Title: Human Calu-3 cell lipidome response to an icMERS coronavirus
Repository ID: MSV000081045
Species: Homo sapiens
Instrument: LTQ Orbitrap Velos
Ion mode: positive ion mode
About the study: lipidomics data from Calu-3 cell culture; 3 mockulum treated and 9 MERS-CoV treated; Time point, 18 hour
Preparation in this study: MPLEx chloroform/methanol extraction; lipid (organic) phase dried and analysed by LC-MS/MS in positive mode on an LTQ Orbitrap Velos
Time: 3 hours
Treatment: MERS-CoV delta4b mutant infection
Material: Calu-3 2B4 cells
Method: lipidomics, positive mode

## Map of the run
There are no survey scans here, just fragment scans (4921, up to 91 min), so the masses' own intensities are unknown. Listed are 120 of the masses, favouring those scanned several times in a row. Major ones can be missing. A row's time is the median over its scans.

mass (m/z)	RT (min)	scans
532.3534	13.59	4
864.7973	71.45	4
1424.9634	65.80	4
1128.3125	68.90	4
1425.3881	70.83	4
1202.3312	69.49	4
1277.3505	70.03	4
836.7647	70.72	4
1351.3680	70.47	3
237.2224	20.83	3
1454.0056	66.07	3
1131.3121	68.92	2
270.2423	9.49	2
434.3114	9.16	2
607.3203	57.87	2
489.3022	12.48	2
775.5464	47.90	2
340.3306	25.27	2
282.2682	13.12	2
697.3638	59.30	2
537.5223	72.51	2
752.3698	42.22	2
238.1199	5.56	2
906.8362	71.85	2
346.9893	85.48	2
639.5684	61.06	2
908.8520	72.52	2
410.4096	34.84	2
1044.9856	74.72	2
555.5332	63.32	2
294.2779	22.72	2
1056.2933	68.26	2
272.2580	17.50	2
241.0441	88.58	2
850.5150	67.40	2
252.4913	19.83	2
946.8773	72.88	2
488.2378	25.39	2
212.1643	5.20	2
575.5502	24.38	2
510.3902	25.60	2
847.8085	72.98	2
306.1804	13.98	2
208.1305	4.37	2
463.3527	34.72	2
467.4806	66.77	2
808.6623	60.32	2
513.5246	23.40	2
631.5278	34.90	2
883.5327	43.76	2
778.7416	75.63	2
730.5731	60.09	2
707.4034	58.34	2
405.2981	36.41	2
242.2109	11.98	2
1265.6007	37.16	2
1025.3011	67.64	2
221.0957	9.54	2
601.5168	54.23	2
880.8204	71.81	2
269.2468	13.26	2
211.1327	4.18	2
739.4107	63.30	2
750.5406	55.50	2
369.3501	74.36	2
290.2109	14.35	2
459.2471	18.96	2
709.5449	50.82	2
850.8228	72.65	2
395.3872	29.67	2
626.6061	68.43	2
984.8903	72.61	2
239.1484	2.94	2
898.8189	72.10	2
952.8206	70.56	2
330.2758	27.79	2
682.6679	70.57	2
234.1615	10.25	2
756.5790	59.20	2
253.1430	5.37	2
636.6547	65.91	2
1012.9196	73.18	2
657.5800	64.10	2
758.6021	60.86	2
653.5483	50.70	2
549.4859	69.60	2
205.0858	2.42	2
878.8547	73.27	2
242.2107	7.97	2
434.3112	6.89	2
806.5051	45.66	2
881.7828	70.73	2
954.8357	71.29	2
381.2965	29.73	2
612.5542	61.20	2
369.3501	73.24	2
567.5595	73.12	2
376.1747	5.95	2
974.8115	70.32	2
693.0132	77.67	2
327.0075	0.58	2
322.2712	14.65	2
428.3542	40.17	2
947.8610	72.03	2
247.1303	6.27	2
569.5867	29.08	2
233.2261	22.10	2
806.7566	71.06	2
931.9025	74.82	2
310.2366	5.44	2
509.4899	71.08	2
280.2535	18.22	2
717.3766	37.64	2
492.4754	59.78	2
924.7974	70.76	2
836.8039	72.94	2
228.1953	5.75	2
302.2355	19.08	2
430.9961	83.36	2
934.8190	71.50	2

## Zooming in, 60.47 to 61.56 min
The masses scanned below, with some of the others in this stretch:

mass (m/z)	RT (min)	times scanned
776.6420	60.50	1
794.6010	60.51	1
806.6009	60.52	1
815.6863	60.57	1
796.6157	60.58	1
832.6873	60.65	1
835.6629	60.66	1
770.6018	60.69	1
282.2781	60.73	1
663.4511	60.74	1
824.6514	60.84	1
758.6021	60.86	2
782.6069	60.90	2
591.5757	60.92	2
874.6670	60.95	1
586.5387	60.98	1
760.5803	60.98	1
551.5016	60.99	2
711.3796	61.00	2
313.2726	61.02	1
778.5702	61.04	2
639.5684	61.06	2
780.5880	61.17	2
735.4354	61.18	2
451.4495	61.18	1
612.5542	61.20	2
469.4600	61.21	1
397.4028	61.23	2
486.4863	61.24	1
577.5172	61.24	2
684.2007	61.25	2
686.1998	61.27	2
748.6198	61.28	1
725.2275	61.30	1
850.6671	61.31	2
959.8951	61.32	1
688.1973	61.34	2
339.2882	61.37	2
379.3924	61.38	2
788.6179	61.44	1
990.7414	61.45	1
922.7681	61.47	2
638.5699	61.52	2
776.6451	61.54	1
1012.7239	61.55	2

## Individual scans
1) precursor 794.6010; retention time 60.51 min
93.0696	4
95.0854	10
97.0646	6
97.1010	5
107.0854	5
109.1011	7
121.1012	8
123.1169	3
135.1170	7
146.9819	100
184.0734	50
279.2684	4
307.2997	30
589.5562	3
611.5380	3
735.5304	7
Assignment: A weak lead: PC O-36:2, C44H86NO7P, [M+Na]+. (p = 0.65).
Assigned peaks:
  735.5304 C41H77NaO7P+ loss of C3H9N
  307.2997 C21H39O+
  279.2684 C19H35O+
  146.9819 C2H5NaO4P+
  135.1170 C10H15+
  121.1012 C9H13+
  109.1011 C8H13+
  107.0854 C8H11+
  97.1010 C7H13+
  97.0646 C6H9O+
  95.0854 C7H11+
  93.0696 C7H9+

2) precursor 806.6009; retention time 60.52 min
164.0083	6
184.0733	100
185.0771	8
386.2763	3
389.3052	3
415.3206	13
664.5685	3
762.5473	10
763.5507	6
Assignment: Ion formula probably C47H85NO7P+. This scan alone may not settle the call. (p = 0.72).
Assigned peaks:
  415.3206 C27H43O3+
  184.0733 C5H15NO4P+

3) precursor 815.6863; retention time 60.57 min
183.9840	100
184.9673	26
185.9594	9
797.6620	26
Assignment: Ion formula probably C47H94N2O6P+. What was isolated is the M+2 isotope of that ion.

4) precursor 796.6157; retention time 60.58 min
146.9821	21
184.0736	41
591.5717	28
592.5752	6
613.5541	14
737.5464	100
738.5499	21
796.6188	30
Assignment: Ion formula probably C44H88NNaO7P+. (p = 0.80).
Assigned peaks:
  796.6188 precursor
  737.5464 C41H79NaO7P+ loss of C3H9N
  146.9821 C2H5NaO4P+

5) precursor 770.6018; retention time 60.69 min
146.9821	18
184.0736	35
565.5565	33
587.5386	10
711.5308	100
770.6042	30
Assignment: Ion formula probably C42H86NNaO7P+. (p = 0.81). Class: Glycerophospholipids.
Assigned peaks:
  770.6042 precursor
  711.5308 C39H77NaO7P+ loss of C3H9N
  565.5565 C37H73O3+
  146.9821 C2H5NaO4P+

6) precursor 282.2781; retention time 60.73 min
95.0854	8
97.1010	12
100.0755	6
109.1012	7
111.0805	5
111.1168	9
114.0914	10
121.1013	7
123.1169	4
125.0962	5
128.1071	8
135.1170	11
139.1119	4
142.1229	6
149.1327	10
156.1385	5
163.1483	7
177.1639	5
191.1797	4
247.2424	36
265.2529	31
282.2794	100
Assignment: A weak lead: FA 18:1 amide, C18H35NO, [M+H]+. (p = 0.61).
Assigned peaks:
  282.2794 precursor
  265.2529 C18H33O+ loss of NH3
  247.2424 C18H31+ loss of H2O + NH3
  156.1385 C9H18NO+ loss of C9H18
  149.1327 C11H17+
  142.1229 C8H16NO+ loss of C10H20
  139.1119 C9H15O+ loss of C9H21N
  135.1170 C10H15+
  128.1071 C7H14NO+ loss of C11H22
  125.0962 C8H13O+ loss of C10H23N
  123.1169 C9H15+ loss of C9H21NO
  121.1013 C9H13+
  114.0914 C6H12NO+ loss of C12H24
  111.1168 C8H15+ loss of C10H21NO
  111.0805 C7H11O+ loss of C11H25N
  109.1012 C8H13+ loss of C10H23NO
  100.0755 C5H10NO+ loss of C13H26
  97.1010 C7H13+ loss of C11H23NO
  95.0854 C7H11+ loss of C11H25NO

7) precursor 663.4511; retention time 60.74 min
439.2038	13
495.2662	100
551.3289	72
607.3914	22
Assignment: Likely Tris(2,4-di-tert-butylphenyl)phosphate, CC(C)(C)c1ccc(OP(=O)(Oc2ccc(C(C)(C)C)cc2C(C)(C)C)Oc2ccc(C(C)(C)C)cc2C(C)(C)C)c(C(C)(C)C)c1 or a close isomer (C42H63O4P, [M+H]+). (p = 0.75). Class: Organic phosphoric acids and derivatives.
Candidates for C42H63O4P [M+H]+, with the chance of each:
  Tris(2,4-di-tert-butylphenyl)phosphate, CC(C)(C)c1ccc(OP(=O)(Oc2ccc(C(C)(C)C)cc2C(C)(C)C)Oc2ccc(C(C)(C)C)cc2C(C)(C)C)c(C(C)(C)C)c1: 40%
  tris(3,5-ditert-butylphenyl) phosphate, CC(C)(C)c1cc(OP(=O)(Oc2cc(C(C)(C)C)cc(C(C)(C)C)c2)Oc2cc(C(C)(C)C)cc(C(C)(C)C)c2)cc(C(C)(C)C)c1: 4%
  none of these: 56%
Assigned peaks:
  607.3914 C38H56O4P+ loss of C4H8
  551.3289 C34H48O4P+ loss of C8H16
  495.2662 C30H40O4P+ loss of C12H24
  439.2038 C26H32O4P+

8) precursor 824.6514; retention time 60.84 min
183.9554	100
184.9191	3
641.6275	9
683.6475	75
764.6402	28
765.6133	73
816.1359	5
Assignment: Ion formula probably C48H91NO7P+. This scan alone may not settle the call. (p = 0.79).
Assigned peaks:
  765.6133 C46H86O6P+ loss of C2H5NO
  683.6475 C43H88O3P+ loss of C5H3NO4

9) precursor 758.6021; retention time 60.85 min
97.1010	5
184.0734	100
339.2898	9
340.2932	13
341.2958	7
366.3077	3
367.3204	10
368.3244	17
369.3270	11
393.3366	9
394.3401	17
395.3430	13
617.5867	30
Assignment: Ion formula probably C43H85NO7P+. (p = 0.81). Class: Glycerophospholipids.
Assigned peaks:
  617.5867 C41H77O3+ loss of C2H8NO4P
  393.3366 C25H45O3+
  367.3204 C23H43O3+
  339.2898 C21H39O3+
  184.0734 C5H15NO4P+
  97.1010 C7H13+

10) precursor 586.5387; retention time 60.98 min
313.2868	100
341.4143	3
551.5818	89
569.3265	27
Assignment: Ion formula probably C35H72NO5+. This scan alone may not settle the call. Much of the strong signal is not assigned to this ion.

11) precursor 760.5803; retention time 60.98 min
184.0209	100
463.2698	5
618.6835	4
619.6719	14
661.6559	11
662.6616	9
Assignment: Ion formula probably C42H83NO8P+. This scan alone may not settle the call.

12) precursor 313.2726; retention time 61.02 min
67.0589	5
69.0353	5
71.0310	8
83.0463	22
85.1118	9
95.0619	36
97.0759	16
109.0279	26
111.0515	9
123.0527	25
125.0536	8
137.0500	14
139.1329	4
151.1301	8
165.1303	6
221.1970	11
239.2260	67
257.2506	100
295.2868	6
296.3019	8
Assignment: Ion formula probably C19H37O3+. This scan alone may not settle the call. Much of the strong signal is not assigned to this ion.

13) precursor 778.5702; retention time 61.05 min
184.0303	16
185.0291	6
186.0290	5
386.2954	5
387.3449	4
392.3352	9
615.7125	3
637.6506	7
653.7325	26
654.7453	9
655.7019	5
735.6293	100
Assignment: Ion formula probably C43H82NNaO7P+. This scan alone may not settle the call. Much of the strong signal is not assigned to this ion.

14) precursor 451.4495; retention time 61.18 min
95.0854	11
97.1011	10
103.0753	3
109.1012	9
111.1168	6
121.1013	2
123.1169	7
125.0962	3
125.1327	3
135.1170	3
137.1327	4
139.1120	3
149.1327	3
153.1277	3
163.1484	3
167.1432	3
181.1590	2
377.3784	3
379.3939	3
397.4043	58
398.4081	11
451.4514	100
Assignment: Ion formula probably C30H59O2+. Another ion of the same compound would help confirm this. (p = 0.74).
Assigned peaks:
  451.4514 precursor
  397.4043 C26H53O2+ loss of C4H6
  379.3939 C26H51O+ loss of C4H8O
  377.3784 C26H49O+ loss of C4H10O
  167.1432 C11H19O+
  163.1484 C12H19+
  153.1277 C10H17O+
  149.1327 C11H17+
  139.1120 C9H15O+
  137.1327 C10H17+
  135.1170 C10H15+
  125.1327 C9H17+
  125.0962 C8H13O+
  123.1169 C9H15+
  111.1168 C8H15+
  109.1012 C8H13+
  103.0753 C5H11O2+
  97.1011 C7H13+
  95.0854 C7H11+

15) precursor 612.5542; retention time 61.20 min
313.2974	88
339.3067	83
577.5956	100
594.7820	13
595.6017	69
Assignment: Reads as inorganic or metal-containing ion. (p = 0.80)

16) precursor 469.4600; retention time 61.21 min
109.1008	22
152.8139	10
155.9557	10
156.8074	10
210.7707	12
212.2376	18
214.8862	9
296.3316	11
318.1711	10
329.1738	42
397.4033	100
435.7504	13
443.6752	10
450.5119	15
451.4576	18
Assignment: Ion formula probably C30H61O3+.

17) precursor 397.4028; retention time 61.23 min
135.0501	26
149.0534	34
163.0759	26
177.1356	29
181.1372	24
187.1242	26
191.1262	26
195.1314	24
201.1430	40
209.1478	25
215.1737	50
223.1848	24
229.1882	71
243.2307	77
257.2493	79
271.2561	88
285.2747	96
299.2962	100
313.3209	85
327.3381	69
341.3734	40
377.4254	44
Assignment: Ion formula probably C26H53O2+. Much of the strong signal is not assigned to this ion.

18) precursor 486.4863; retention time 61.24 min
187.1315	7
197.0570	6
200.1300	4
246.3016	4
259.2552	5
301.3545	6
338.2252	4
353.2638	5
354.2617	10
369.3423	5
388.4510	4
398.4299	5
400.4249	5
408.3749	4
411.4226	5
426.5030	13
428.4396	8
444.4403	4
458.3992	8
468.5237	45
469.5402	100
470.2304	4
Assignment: Ion formula probably C30H64NO3+. This scan alone may not settle the call. Much of the strong signal is not assigned to this ion.

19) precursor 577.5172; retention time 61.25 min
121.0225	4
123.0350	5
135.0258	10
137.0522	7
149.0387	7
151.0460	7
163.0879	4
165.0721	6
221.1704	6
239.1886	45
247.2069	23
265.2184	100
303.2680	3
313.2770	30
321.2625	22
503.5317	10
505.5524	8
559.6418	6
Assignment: Ion formula probably C37H69O4+. This scan alone may not settle the call.

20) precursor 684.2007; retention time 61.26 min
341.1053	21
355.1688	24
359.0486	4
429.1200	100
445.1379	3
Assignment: Reads as siloxane background ion. This scan alone may not settle the call. (p = 0.93)

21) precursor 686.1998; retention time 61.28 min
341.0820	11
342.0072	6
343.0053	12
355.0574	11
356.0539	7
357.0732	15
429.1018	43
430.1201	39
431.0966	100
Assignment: Reads as siloxane background ion. This scan alone may not settle the call. (p = 0.93)

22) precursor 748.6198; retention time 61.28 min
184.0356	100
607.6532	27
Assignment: Ion formula probably C42H87NO7P+. This scan alone may not settle the call.

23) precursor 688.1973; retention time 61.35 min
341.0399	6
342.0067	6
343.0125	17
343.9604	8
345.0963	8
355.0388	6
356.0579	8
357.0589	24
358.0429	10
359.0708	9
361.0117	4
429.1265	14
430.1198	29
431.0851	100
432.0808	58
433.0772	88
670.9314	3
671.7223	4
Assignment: Formula candidates: C29H39NO16P+, score 0.13.

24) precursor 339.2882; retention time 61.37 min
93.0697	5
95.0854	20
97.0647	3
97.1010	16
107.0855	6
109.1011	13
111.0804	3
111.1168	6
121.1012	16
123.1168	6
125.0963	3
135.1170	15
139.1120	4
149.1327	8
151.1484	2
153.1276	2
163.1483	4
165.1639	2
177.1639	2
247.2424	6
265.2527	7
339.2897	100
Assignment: C21H39O3+; most likely C21H40O4 as [M+H-H2O]+. No structure assigned. (p = 0.84).
Assigned peaks:
  339.2897 precursor
  265.2527 C18H33O+ loss of C3H6O2
  247.2424 C18H31+ loss of C3H8O3
  177.1639 C13H21+ loss of C8H18O3
  165.1639 C12H21+ loss of C9H18O3
  163.1483 C12H19+ loss of C9H20O3
  153.1276 C10H17O+ loss of C11H22O2
  151.1484 C11H19+ loss of C10H20O3
  149.1327 C11H17+ loss of C10H22O3
  139.1120 C9H15O+
  135.1170 C10H15+
  125.0963 C8H13O+
  123.1168 C9H15+
  121.1012 C9H13+
  111.1168 C8H15+
  111.0804 C7H11O+
  109.1011 C8H13+
  107.0855 C8H11+
  97.1010 C7H13+
  97.0647 C6H9O+
  95.0854 C7H11+
  93.0697 C7H9+

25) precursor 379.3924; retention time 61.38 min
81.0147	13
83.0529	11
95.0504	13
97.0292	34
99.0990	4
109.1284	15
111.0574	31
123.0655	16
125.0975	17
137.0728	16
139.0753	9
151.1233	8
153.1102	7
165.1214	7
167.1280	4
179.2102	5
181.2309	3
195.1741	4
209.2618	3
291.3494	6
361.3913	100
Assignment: Ion formula C26H51O+; adduct and structure open. This scan alone may not settle the call. Much of the strong signal is not assigned to this ion.

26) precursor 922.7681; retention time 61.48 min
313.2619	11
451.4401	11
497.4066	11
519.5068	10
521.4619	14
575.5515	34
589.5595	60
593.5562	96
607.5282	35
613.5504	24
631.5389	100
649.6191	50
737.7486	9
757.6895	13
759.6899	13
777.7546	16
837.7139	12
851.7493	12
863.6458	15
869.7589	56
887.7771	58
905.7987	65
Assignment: Ion formula C55H104NO9+; adduct and structure open. This scan alone may not settle the call.

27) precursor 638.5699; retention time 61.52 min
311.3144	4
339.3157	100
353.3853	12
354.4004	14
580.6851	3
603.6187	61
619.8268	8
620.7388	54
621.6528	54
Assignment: Ion formula C39H76NO5+; adduct and structure open. This scan alone may not settle the call. Much of the strong signal is not assigned to this ion.

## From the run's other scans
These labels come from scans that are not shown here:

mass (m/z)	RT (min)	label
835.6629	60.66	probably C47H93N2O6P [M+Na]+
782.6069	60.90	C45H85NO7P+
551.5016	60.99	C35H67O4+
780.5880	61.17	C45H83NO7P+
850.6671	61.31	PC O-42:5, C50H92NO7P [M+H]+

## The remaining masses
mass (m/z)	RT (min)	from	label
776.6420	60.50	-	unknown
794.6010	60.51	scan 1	tentatively PC O-36:2, C44H86NO7P [M+Na]+
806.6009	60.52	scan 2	tentatively C47H85NO7P+
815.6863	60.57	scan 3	perhaps an isotope peak of C47H94N2O6P+
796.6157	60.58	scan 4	tentatively C44H88NNaO7P+
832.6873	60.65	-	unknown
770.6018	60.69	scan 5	tentatively C42H86NNaO7P+
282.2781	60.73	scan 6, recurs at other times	tentatively FA 18:1 amide, C18H35NO [M+H]+, usually a lab contaminant (perhaps background, or a peak's tail)
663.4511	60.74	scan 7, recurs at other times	likely Tris(2,4-di-tert-butylphenyl)phosphate or an isomer, C42H63O4P [M+H]+, usually a lab contaminant (perhaps background, or a peak's tail)
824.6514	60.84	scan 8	tentatively C48H91NO7P+
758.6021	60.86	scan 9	tentatively C43H85NO7P+
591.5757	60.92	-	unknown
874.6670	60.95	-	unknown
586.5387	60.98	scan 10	tentatively C35H72NO5+ (the spectrum may be mixed)
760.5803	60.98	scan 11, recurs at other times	tentatively C42H83NO8P+ (perhaps background, or a peak's tail)
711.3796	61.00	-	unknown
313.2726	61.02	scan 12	tentatively C19H37O3+ (the spectrum may be mixed)
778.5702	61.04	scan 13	tentatively C43H82NNaO7P+ (the spectrum may be mixed)
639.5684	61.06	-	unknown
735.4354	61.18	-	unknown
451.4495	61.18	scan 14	tentatively C30H59O2+
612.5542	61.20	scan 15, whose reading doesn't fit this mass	unknown
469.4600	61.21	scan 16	tentatively C30H61O3+
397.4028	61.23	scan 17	tentatively C26H53O2+ (the spectrum may be mixed)
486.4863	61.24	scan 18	tentatively C30H64NO3+ (the spectrum may be mixed)
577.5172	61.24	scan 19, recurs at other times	tentatively C37H69O4+ (perhaps background, or a peak's tail)
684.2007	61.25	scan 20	probably a siloxane background ion
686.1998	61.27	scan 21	probably a siloxane background ion
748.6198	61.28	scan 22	tentatively C42H87NO7P+
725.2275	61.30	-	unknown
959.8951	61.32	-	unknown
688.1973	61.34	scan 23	unknown
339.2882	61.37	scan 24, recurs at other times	probably C21H40O4 [M+H-H2O]+ (perhaps background, or a peak's tail)
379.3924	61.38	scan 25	probably C26H51O+ (the spectrum may be mixed)
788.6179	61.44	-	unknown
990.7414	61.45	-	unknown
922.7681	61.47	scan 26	probably C55H104NO9+
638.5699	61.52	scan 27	probably C39H76NO5+ (the spectrum may be mixed)
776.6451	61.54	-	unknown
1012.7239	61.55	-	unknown